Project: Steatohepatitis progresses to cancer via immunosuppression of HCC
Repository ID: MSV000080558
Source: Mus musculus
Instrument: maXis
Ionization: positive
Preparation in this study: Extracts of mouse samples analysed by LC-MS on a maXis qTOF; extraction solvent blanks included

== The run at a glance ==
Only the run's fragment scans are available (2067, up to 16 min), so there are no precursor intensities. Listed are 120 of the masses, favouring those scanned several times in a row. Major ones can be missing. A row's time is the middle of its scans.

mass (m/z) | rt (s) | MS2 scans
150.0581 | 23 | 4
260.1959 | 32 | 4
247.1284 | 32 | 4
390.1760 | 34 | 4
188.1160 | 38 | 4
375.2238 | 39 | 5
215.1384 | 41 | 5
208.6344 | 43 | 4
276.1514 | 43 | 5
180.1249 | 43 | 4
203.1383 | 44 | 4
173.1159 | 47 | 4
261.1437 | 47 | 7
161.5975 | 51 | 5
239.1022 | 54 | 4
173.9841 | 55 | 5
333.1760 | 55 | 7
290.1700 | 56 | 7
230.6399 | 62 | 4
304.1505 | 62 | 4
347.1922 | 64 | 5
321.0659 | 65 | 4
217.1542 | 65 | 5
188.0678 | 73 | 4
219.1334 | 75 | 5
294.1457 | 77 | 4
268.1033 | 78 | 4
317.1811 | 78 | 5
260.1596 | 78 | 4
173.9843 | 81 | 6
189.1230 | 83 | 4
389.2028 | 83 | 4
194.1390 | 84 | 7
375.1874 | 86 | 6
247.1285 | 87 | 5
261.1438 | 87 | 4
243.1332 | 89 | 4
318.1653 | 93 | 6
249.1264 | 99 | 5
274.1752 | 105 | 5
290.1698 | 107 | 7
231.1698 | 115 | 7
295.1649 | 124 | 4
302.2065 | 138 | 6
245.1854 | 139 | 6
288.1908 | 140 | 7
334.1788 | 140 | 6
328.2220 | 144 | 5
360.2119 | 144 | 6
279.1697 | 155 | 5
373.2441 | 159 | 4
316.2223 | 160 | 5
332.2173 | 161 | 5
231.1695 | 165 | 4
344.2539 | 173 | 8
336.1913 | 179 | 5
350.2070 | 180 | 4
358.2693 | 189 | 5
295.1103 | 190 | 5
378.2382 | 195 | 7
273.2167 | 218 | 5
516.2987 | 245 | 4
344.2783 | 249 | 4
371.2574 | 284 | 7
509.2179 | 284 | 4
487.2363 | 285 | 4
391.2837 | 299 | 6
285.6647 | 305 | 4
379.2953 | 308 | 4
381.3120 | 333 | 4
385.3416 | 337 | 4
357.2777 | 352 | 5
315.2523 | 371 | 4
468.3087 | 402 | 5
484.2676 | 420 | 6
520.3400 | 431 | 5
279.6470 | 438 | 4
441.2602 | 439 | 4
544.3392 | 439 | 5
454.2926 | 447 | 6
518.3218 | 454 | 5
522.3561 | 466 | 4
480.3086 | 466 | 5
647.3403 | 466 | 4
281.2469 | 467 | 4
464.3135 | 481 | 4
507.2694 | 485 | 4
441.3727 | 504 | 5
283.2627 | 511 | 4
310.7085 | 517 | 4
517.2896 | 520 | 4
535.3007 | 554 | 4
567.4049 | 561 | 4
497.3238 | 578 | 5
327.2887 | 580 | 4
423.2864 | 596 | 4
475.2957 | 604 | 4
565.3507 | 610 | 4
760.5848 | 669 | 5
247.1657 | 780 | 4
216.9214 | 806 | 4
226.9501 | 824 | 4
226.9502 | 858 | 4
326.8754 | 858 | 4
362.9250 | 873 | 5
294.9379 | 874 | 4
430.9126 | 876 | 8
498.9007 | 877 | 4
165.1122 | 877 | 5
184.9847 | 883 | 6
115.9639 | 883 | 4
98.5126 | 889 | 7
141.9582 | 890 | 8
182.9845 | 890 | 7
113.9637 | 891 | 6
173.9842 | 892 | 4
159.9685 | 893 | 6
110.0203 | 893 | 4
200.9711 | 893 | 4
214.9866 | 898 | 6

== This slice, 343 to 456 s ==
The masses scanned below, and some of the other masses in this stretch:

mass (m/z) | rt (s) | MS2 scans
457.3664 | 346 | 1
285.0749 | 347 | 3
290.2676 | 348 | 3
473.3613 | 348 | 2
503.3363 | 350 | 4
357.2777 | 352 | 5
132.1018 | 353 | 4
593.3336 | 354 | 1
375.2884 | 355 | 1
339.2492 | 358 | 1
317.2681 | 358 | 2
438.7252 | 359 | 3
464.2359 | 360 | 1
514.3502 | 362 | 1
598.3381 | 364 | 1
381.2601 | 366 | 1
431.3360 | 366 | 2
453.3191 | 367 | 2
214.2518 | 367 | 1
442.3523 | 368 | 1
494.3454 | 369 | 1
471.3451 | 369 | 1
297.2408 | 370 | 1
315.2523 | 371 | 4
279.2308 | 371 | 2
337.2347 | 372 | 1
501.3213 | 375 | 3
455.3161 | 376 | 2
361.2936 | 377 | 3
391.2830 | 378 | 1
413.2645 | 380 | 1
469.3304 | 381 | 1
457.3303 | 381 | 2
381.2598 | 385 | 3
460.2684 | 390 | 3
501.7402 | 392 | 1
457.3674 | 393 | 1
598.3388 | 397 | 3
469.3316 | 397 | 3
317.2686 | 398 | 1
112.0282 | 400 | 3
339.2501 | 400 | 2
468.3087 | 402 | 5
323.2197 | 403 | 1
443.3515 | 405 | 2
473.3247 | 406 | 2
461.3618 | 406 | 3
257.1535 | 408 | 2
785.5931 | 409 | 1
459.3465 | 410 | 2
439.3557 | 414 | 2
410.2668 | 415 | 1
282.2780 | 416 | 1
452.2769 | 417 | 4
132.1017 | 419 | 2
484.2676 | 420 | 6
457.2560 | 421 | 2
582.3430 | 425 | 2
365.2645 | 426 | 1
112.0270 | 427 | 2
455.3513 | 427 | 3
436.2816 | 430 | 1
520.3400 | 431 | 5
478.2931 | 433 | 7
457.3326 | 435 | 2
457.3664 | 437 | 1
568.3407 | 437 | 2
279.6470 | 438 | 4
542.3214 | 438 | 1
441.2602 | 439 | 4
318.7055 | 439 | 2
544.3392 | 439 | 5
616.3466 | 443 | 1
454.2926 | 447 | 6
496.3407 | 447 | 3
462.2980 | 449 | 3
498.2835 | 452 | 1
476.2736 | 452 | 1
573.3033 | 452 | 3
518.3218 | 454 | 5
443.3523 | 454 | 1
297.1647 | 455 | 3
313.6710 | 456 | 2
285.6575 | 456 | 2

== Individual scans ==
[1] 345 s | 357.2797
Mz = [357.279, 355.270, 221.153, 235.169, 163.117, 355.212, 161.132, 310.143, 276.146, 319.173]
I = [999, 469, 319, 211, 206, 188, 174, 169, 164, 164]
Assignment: Best ion formula, uncertain: C24H37O2+. This scan alone may not settle the call. Much of the strong signal is not assigned to this ion.

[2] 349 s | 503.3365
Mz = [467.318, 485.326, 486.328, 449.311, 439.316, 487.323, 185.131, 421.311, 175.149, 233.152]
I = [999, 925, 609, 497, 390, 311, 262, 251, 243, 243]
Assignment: Neutral losses: H2O to 485.326. Formula: undetermined. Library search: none.

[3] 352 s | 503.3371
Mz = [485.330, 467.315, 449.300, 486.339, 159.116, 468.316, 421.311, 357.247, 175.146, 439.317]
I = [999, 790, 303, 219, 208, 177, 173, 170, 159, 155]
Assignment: The ion is C30H47O6+. This scan alone may not settle the call.

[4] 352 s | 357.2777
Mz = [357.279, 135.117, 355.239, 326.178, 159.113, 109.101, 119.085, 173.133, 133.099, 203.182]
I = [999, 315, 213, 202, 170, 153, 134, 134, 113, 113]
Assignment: Best ion formula, uncertain: C24H37O2+.

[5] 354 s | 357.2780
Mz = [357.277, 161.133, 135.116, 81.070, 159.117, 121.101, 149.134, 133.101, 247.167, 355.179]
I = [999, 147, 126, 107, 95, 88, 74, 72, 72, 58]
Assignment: Best ion formula, uncertain: C24H37O2+.

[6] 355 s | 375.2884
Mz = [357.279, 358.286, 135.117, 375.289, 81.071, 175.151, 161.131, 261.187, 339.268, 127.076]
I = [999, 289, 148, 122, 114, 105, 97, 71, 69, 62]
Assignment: The ion is C24H39O3+. Class: Steroids and steroid derivatives.
Annotated peaks:
127.076: C7H11O2+
135.117: C10H15+
339.268: C24H35O+ (2 H2O lost)
357.279: C24H37O2+ (H2O lost)
358.286: C24H38O2+•
375.289: C24H39O3+ (precursor)

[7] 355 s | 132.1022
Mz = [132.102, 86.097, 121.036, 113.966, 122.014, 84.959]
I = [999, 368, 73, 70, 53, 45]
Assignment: Best ion formula, uncertain: C6H14NO2+.
Candidates for C6H13NO2 [M+H]+, with the chance of each:
0.24 Leucine, CC(C)CC(N)C(=O)O
0.76 none of these
Annotated peaks:
86.097: C5H12N+ (CH2O2 lost)
132.102: C6H14NO2+ (precursor)

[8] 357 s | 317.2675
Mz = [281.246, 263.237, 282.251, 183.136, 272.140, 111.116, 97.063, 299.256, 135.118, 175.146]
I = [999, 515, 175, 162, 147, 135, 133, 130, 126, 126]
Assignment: The ion is C18H37O4+.
Candidates for C18H36O4 [M+H]+, with the chance of each:
0.07 9,10-Dihydroxystearic acid, CCCCCCCCC(O)C(O)CCCCCCCC(=O)O
0.07 4,9-dihydroxyoctadecanoic acid, CCCCCCCCCC(O)CCCCC(O)CCC(=O)O
0.06 8,11-dihydroxyoctadecanoic acid, CCCCCCCC(O)CCC(O)CCCCCCC(=O)O
0.04 9,12-dihydroxy stearic acid, CCCCCCC(O)CCC(O)CCCCCCCC(=O)O
0.04 4,14-dihydroxy-octadecanoic acid, CCCCC(O)CCCCCCCCCC(O)CCC(=O)O
0.72 none of these
Annotated peaks:
111.116: C8H15+
263.237: C18H31O+ (3 H2O lost)
281.246: C18H33O2+ (2 H2O lost)
299.256: C18H35O3+ (H2O lost)

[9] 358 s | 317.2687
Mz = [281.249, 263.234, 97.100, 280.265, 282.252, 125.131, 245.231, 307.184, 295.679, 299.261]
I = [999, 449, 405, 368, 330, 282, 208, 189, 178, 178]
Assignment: Best ion formula, uncertain: C18H37O4+.

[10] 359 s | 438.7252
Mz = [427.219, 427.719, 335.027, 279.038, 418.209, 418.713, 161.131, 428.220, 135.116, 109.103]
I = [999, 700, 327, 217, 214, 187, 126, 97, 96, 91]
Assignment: Low-mass fragments fit 161.131 C12H17+, 135.116 C10H15+. Formula: undetermined. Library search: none.

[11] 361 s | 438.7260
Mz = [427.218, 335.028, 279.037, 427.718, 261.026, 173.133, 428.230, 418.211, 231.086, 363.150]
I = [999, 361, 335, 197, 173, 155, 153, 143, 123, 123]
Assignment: Low-mass fragments fit 173.133 C13H17+. Formula: undetermined. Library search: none.

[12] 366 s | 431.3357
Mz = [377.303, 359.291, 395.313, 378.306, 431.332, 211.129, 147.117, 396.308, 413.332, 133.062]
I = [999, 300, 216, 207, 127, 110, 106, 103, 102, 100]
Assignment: The ion is C24H47O6+.
Annotated peaks:
147.117: C11H15+
377.303: C24H41O3+ (3 H2O lost)
395.313: C24H43O4+ (2 H2O lost)
431.332: C24H47O6+ (precursor)

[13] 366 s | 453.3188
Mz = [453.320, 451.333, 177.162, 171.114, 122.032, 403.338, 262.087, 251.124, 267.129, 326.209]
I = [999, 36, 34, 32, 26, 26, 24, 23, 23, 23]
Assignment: The ion is C24H46NaO6+. Another ion of the same compound would help confirm this.

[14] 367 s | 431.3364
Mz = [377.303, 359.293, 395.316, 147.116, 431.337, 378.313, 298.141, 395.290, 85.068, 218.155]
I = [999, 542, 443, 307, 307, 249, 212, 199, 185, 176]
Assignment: Best ion formula, uncertain: C24H47O6+. Much of the strong signal is not assigned to this ion.

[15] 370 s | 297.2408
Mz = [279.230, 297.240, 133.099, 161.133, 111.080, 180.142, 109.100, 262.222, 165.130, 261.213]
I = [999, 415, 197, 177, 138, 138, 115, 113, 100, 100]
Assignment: The ion is C18H33O3+.
Annotated peaks:
111.080: C7H11O+
161.133: C12H17+
279.230: C18H31O2+ (H2O lost)
297.240: C18H33O3+ (precursor)

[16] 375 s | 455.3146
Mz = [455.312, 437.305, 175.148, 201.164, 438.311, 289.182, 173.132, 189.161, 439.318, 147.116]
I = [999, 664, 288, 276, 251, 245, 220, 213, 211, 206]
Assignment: The ion is C29H43O4+.
Annotated peaks:
147.116: C11H15+
173.132: C13H17+
175.148: C13H19+
201.164: C15H21+
437.305: C29H41O3+ (H2O lost)
455.312: C29H43O4+ (precursor)

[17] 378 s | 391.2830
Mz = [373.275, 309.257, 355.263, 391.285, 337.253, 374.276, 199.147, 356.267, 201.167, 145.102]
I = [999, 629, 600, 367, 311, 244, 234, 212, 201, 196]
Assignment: C24H38O4, [M+H]+: 12-Ketolithocholic acid or an isomer (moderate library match). CC(CCC(=O)O)C1CCC2C3CCC4CC(O)CCC4(C)C3CC(=O)C12C. (Lipids and lipid-like molecules > Steroids and steroid derivatives).
Annotated peaks:
145.102: C11H13+
199.147: C15H19+
309.257: C23H33+
337.253: C24H33O+ (3 H2O lost)
355.263: C24H35O2+ (2 H2O lost)
373.275: C24H37O3+ (H2O lost)
391.285: C24H39O4+ (precursor)

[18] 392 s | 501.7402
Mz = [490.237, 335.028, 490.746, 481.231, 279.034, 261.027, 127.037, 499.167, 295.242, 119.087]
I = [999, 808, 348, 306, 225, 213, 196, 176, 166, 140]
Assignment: Formula: undetermined. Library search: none.

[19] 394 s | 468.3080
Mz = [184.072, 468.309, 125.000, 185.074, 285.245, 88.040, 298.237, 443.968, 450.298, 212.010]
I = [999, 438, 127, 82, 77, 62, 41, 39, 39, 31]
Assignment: The ion is C22H47NO7P+. Class: Glycerophospholipids.
Annotated peaks:
125.000: C2H6O4P+
184.072: C5H15NO4P+
298.237: C17H32NO3+
468.309: C22H47NO7P+ (precursor)

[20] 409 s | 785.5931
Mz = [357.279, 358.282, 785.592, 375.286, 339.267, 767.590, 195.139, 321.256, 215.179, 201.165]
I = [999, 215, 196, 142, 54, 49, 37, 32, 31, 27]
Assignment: The ion is C48H81O8+. Class: Steroids and steroid derivatives.
Annotated peaks:
339.267: C24H35O+
357.279: C24H37O2+
785.592: C48H81O8+ (precursor)

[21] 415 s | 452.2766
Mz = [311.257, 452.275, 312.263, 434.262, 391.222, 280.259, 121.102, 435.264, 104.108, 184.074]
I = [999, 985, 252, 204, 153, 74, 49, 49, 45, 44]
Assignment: LPE 16:1, C21H42NO7P, [M+H]+; lysophosphatidylethanolamine by its class-specific fragments.
Annotated peaks:
121.102: C9H13+
311.257: C19H35O3+
391.222: C19H36O6P+ (C2H7NO lost)
452.275: C21H43NO7P+ (precursor)

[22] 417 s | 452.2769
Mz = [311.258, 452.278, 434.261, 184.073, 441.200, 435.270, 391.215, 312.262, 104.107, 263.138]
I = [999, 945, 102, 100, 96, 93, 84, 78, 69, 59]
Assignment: The ion is C21H43NO7P+. Class: Glycerophospholipids.
Annotated peaks:
104.107: C5H14NO+
184.073: C5H15NO4P+
311.258: C19H35O3+
452.278: C21H43NO7P+ (precursor)

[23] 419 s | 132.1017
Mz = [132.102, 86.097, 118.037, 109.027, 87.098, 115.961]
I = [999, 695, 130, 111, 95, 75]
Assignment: C6H14NO2+; most likely C6H13NO2 as [M+H]+. No structure assigned. Class: Carboxylic acids and derivatives.
Candidates for C6H13NO2 [M+H]+, with the chance of each:
0.33 Leucine, CC(C)CC(N)C(=O)O
0.04 Isoleucine, CCC(C)C(N)C(=O)O
0.63 none of these
Annotated peaks:
86.097: C5H12N+ (CH2O2 lost)
132.102: C6H14NO2+ (precursor)

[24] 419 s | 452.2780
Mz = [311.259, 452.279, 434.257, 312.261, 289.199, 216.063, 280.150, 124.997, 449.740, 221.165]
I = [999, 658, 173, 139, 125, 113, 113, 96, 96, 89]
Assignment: [M+H]+ of LPE 16:1, C21H42NO7P (rule-based lipid annotation). The chain is known only by its carbons and double bonds.
Annotated peaks:
216.063: C5H15NO6P+
311.259: C19H35O3+
452.279: C21H43NO7P+ (precursor)

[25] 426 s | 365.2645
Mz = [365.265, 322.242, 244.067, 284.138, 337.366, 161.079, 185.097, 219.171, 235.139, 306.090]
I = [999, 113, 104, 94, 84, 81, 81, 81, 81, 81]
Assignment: Best ion formula, uncertain: C20H38NaO4+. Another ion of the same compound would help confirm this.

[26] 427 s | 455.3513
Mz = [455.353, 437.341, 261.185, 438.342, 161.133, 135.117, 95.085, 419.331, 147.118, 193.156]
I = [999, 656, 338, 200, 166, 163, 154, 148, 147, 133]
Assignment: The ion is C30H47O3+.
Annotated peaks:
95.085: C7H11+
135.117: C10H15+
161.133: C12H17+
261.185: C17H25O2+
419.331: C30H43O+ (2 H2O lost)
437.341: C30H45O2+ (H2O lost)
455.353: C30H47O3+ (precursor)

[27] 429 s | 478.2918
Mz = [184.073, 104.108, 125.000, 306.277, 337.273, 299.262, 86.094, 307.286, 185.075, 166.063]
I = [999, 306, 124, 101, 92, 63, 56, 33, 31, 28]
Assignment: The ion is C23H45NO7P+. Class: Glycerophospholipids.
Annotated peaks:
104.108: C5H14NO+
125.000: C2H6O4P+
184.073: C5H15NO4P+
306.277: C20H36NO+
337.273: C21H37O3+

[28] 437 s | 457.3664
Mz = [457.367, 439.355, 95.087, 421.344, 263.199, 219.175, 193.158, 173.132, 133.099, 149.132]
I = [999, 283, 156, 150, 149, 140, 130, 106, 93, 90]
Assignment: C30H49O3+; most likely C30H48O3 as [M+H]+. No structure assigned.
Annotated peaks:
149.132: C11H17+
173.132: C13H17+
193.158: C13H21O+
219.175: C15H23O+
263.199: C17H27O2+
421.344: C30H45O+ (2 H2O lost)
439.355: C30H47O2+ (H2O lost)
457.367: C30H49O3+ (precursor)

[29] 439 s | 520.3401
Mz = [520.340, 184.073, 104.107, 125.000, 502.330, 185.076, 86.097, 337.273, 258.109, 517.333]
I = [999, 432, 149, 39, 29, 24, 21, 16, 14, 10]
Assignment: Lipid: LPC 18:2 (C26H50NO7P, [M+H]+).
Annotated peaks:
104.107: C5H14NO+
125.000: C2H6O4P+
184.073: C5H15NO4P+
502.330: C26H49NO6P+ (H2O lost)
520.340: C26H51NO7P+ (precursor)

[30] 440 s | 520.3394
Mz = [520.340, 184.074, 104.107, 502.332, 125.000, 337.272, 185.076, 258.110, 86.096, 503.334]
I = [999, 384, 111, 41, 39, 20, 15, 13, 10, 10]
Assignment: Fragments are those of a lysophosphatidylcholine. Mass fits LPC 18:2, C26H50NO7P, as [M+H]+.
Annotated peaks:
104.107: C5H14NO+
125.000: C2H6O4P+
184.074: C5H15NO4P+
337.272: C21H37O3+
520.340: C26H51NO7P+ (precursor)

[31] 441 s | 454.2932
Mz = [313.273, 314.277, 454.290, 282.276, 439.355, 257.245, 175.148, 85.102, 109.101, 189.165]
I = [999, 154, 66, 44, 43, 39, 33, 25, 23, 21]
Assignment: Fragments are those of a lysophosphatidylethanolamine. Mass fits LPE 16:0, C21H44NO7P, as [M+H]+.
Annotated peaks:
313.273: C19H37O3+
454.290: C21H45NO7P+ (precursor)

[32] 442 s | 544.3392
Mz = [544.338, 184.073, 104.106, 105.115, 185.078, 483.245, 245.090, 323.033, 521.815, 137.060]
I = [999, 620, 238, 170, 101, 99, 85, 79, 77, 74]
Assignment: lysophosphatidylcholine; LPC 20:4; C28H50NO7P; [M+H]+.
Annotated peaks:
104.106: C5H14NO+
137.060: C8H9O2+
184.073: C5H15NO4P+
544.338: C28H51NO7P+ (precursor)

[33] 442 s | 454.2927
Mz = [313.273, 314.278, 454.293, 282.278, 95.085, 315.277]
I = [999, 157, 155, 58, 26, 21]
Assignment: Fragments are those of a lysophosphatidylethanolamine. Mass fits LPE 16:0, C21H44NO7P, as [M+H]+.
Annotated peaks:
282.278: C18H36NO+
313.273: C19H37O3+
454.293: C21H45NO7P+ (precursor)

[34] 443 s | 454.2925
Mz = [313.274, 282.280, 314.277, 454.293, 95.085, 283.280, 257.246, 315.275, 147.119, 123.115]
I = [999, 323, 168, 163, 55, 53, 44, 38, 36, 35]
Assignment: lysophosphatidylethanolamine; LPE 16:0; C21H44NO7P; [M+H]+.
Annotated peaks:
95.085: C7H11+
257.246: C16H33O2+
313.274: C19H37O3+
454.293: C21H45NO7P+ (precursor)

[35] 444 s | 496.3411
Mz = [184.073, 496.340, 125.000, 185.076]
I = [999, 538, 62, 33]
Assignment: The ion is C24H51NO7P+. Class: Glycerophospholipids.
Annotated peaks:
125.000: C2H6O4P+
184.073: C5H15NO4P+
496.340: C24H51NO7P+ (precursor)

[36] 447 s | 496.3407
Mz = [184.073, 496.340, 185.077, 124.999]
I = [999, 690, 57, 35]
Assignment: The ion is C24H51NO7P+. Class: Glycerophospholipids.
Annotated peaks:
184.073: C5H15NO4P+
496.340: C24H51NO7P+ (precursor)

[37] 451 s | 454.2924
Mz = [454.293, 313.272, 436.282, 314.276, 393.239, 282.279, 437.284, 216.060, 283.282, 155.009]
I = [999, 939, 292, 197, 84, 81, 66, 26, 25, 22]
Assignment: [M+H]+ of LPE 16:0, C21H44NO7P (rule-based lipid annotation). The spectrum gives chain length, not branching or attachment site.
Annotated peaks:
282.279: C18H36NO+
313.272: C19H37O3+
393.239: C19H38O6P+ (C2H7NO lost)
436.282: C21H43NO6P+ (H2O lost)
454.293: C21H45NO7P+ (precursor)

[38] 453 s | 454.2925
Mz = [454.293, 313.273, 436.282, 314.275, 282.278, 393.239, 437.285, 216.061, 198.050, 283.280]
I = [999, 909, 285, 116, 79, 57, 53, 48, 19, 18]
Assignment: Level 3: LPE 16:0 | C21H44NO7P | [M+H]+.
Annotated peaks:
282.278: C18H36NO+
313.273: C19H37O3+
393.239: C19H38O6P+ (C2H7NO lost)
436.282: C21H43NO6P+ (H2O lost)
454.293: C21H45NO7P+ (precursor)

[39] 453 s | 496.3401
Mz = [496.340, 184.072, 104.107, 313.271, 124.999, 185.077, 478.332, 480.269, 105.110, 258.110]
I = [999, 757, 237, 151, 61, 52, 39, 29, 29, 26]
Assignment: lysophosphatidylcholine; LPC 16:0; C24H50NO7P; [M+H]+.
Annotated peaks:
104.107: C5H14NO+
124.999: C2H6O4P+
184.072: C5H15NO4P+
313.271: C19H37O3+
496.340: C24H51NO7P+ (precursor)

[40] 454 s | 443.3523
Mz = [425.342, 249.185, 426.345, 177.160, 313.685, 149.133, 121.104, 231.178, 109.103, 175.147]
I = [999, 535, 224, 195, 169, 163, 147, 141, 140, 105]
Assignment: The ion is C29H47O3+.
Candidates for C29H46O3 [M+H]+, with the chance of each:
0.14 4beta-methylzymosterol-4alpha-carboxylate, CC(C)=CCCC(C)C1CCC2C3=C(CCC21C)C1(C)CCC(O)C(C)(C(=O)O)C1CC3
0.86 none of these
Annotated peaks:
149.133: C11H17+
249.185: C16H25O2+
425.342: C29H45O2+ (H2O lost)

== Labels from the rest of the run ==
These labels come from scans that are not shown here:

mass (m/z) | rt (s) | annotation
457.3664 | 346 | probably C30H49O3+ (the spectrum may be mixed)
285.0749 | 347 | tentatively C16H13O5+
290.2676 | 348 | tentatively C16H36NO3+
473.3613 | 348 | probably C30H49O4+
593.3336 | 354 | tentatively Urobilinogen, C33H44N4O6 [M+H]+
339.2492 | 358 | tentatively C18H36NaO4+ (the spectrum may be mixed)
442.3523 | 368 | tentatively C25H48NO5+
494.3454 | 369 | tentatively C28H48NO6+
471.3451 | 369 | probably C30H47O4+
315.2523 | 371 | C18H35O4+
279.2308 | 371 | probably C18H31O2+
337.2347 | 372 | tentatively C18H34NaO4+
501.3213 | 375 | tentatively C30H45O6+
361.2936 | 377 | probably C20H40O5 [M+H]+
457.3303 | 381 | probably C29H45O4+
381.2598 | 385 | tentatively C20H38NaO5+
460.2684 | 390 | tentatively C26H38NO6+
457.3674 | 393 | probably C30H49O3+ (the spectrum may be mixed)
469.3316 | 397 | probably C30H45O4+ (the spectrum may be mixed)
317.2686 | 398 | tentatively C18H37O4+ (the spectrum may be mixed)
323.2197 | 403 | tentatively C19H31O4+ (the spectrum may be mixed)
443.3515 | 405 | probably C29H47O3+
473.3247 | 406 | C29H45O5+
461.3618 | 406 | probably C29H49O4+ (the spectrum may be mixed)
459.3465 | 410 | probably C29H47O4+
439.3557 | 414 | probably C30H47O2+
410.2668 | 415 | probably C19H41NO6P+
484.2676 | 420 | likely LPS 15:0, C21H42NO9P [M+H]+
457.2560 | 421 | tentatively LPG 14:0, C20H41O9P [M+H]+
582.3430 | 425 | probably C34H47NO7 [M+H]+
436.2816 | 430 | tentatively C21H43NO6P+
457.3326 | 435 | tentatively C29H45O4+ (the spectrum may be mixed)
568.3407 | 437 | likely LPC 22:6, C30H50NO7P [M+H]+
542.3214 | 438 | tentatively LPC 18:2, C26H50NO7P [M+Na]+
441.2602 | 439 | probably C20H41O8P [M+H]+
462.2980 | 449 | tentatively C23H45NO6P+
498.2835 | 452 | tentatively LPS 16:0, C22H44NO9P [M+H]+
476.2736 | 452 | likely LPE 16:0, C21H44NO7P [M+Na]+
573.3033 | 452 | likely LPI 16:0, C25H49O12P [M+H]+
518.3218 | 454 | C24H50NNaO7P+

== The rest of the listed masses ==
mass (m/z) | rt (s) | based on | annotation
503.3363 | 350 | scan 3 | probably C30H47O6+
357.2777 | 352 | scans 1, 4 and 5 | tentatively C24H37O2+ (the spectrum may be mixed)
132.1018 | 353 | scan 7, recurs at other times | tentatively C6H14NO2+ (perhaps background, or a peak's tail)
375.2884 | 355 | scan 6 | C24H39O3+
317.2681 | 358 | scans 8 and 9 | C18H37O4+
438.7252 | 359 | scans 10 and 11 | unassigned
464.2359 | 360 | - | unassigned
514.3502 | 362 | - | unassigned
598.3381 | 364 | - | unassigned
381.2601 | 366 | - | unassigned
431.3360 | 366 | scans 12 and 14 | C24H47O6+
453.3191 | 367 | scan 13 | probably C24H46NaO6+
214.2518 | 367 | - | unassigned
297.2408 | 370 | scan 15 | C18H33O3+
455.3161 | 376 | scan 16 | C29H43O4+
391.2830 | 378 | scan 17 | tentatively 12-Ketolithocholic acid or an isomer, C24H38O4 [M+H]+
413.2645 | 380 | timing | probably [M+Na]+ of the molecule that gives 391.2830 (tentatively 12-Ketolithocholic acid or an isomer)
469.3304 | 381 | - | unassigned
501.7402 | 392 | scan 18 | unassigned
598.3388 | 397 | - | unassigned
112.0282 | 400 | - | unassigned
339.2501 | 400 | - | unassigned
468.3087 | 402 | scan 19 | C22H47NO7P+
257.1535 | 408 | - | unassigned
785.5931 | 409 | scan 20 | C48H81O8+
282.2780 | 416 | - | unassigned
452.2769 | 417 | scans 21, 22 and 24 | LPE 16:1, C21H42NO7P [M+H]+
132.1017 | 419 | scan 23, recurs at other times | probably C6H13NO2 [M+H]+ (perhaps background, or a peak's tail)
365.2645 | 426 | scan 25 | tentatively C20H38NaO4+
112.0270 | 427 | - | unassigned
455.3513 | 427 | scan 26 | C30H47O3+
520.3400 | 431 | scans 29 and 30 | LPC 18:2, C26H50NO7P [M+H]+
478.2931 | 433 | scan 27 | C23H45NO7P+
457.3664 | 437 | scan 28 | probably C30H48O3 [M+H]+
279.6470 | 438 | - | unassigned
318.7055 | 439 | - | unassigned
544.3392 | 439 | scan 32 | LPC 20:4, C28H50NO7P [M+H]+
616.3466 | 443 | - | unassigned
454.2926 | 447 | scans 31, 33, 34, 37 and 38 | LPE 16:0, C21H44NO7P [M+H]+
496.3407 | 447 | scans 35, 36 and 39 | LPC 16:0, C24H50NO7P [M+H]+
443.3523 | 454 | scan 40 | C29H47O3+
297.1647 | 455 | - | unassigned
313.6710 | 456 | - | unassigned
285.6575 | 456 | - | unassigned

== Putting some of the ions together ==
- At 378 s, 2 masses probably come from one molecule, tentatively 12-Ketolithocholic acid or an isomer (C24H38O4): 391.2830 [M+H]+ and 413.2645 [M+Na]+.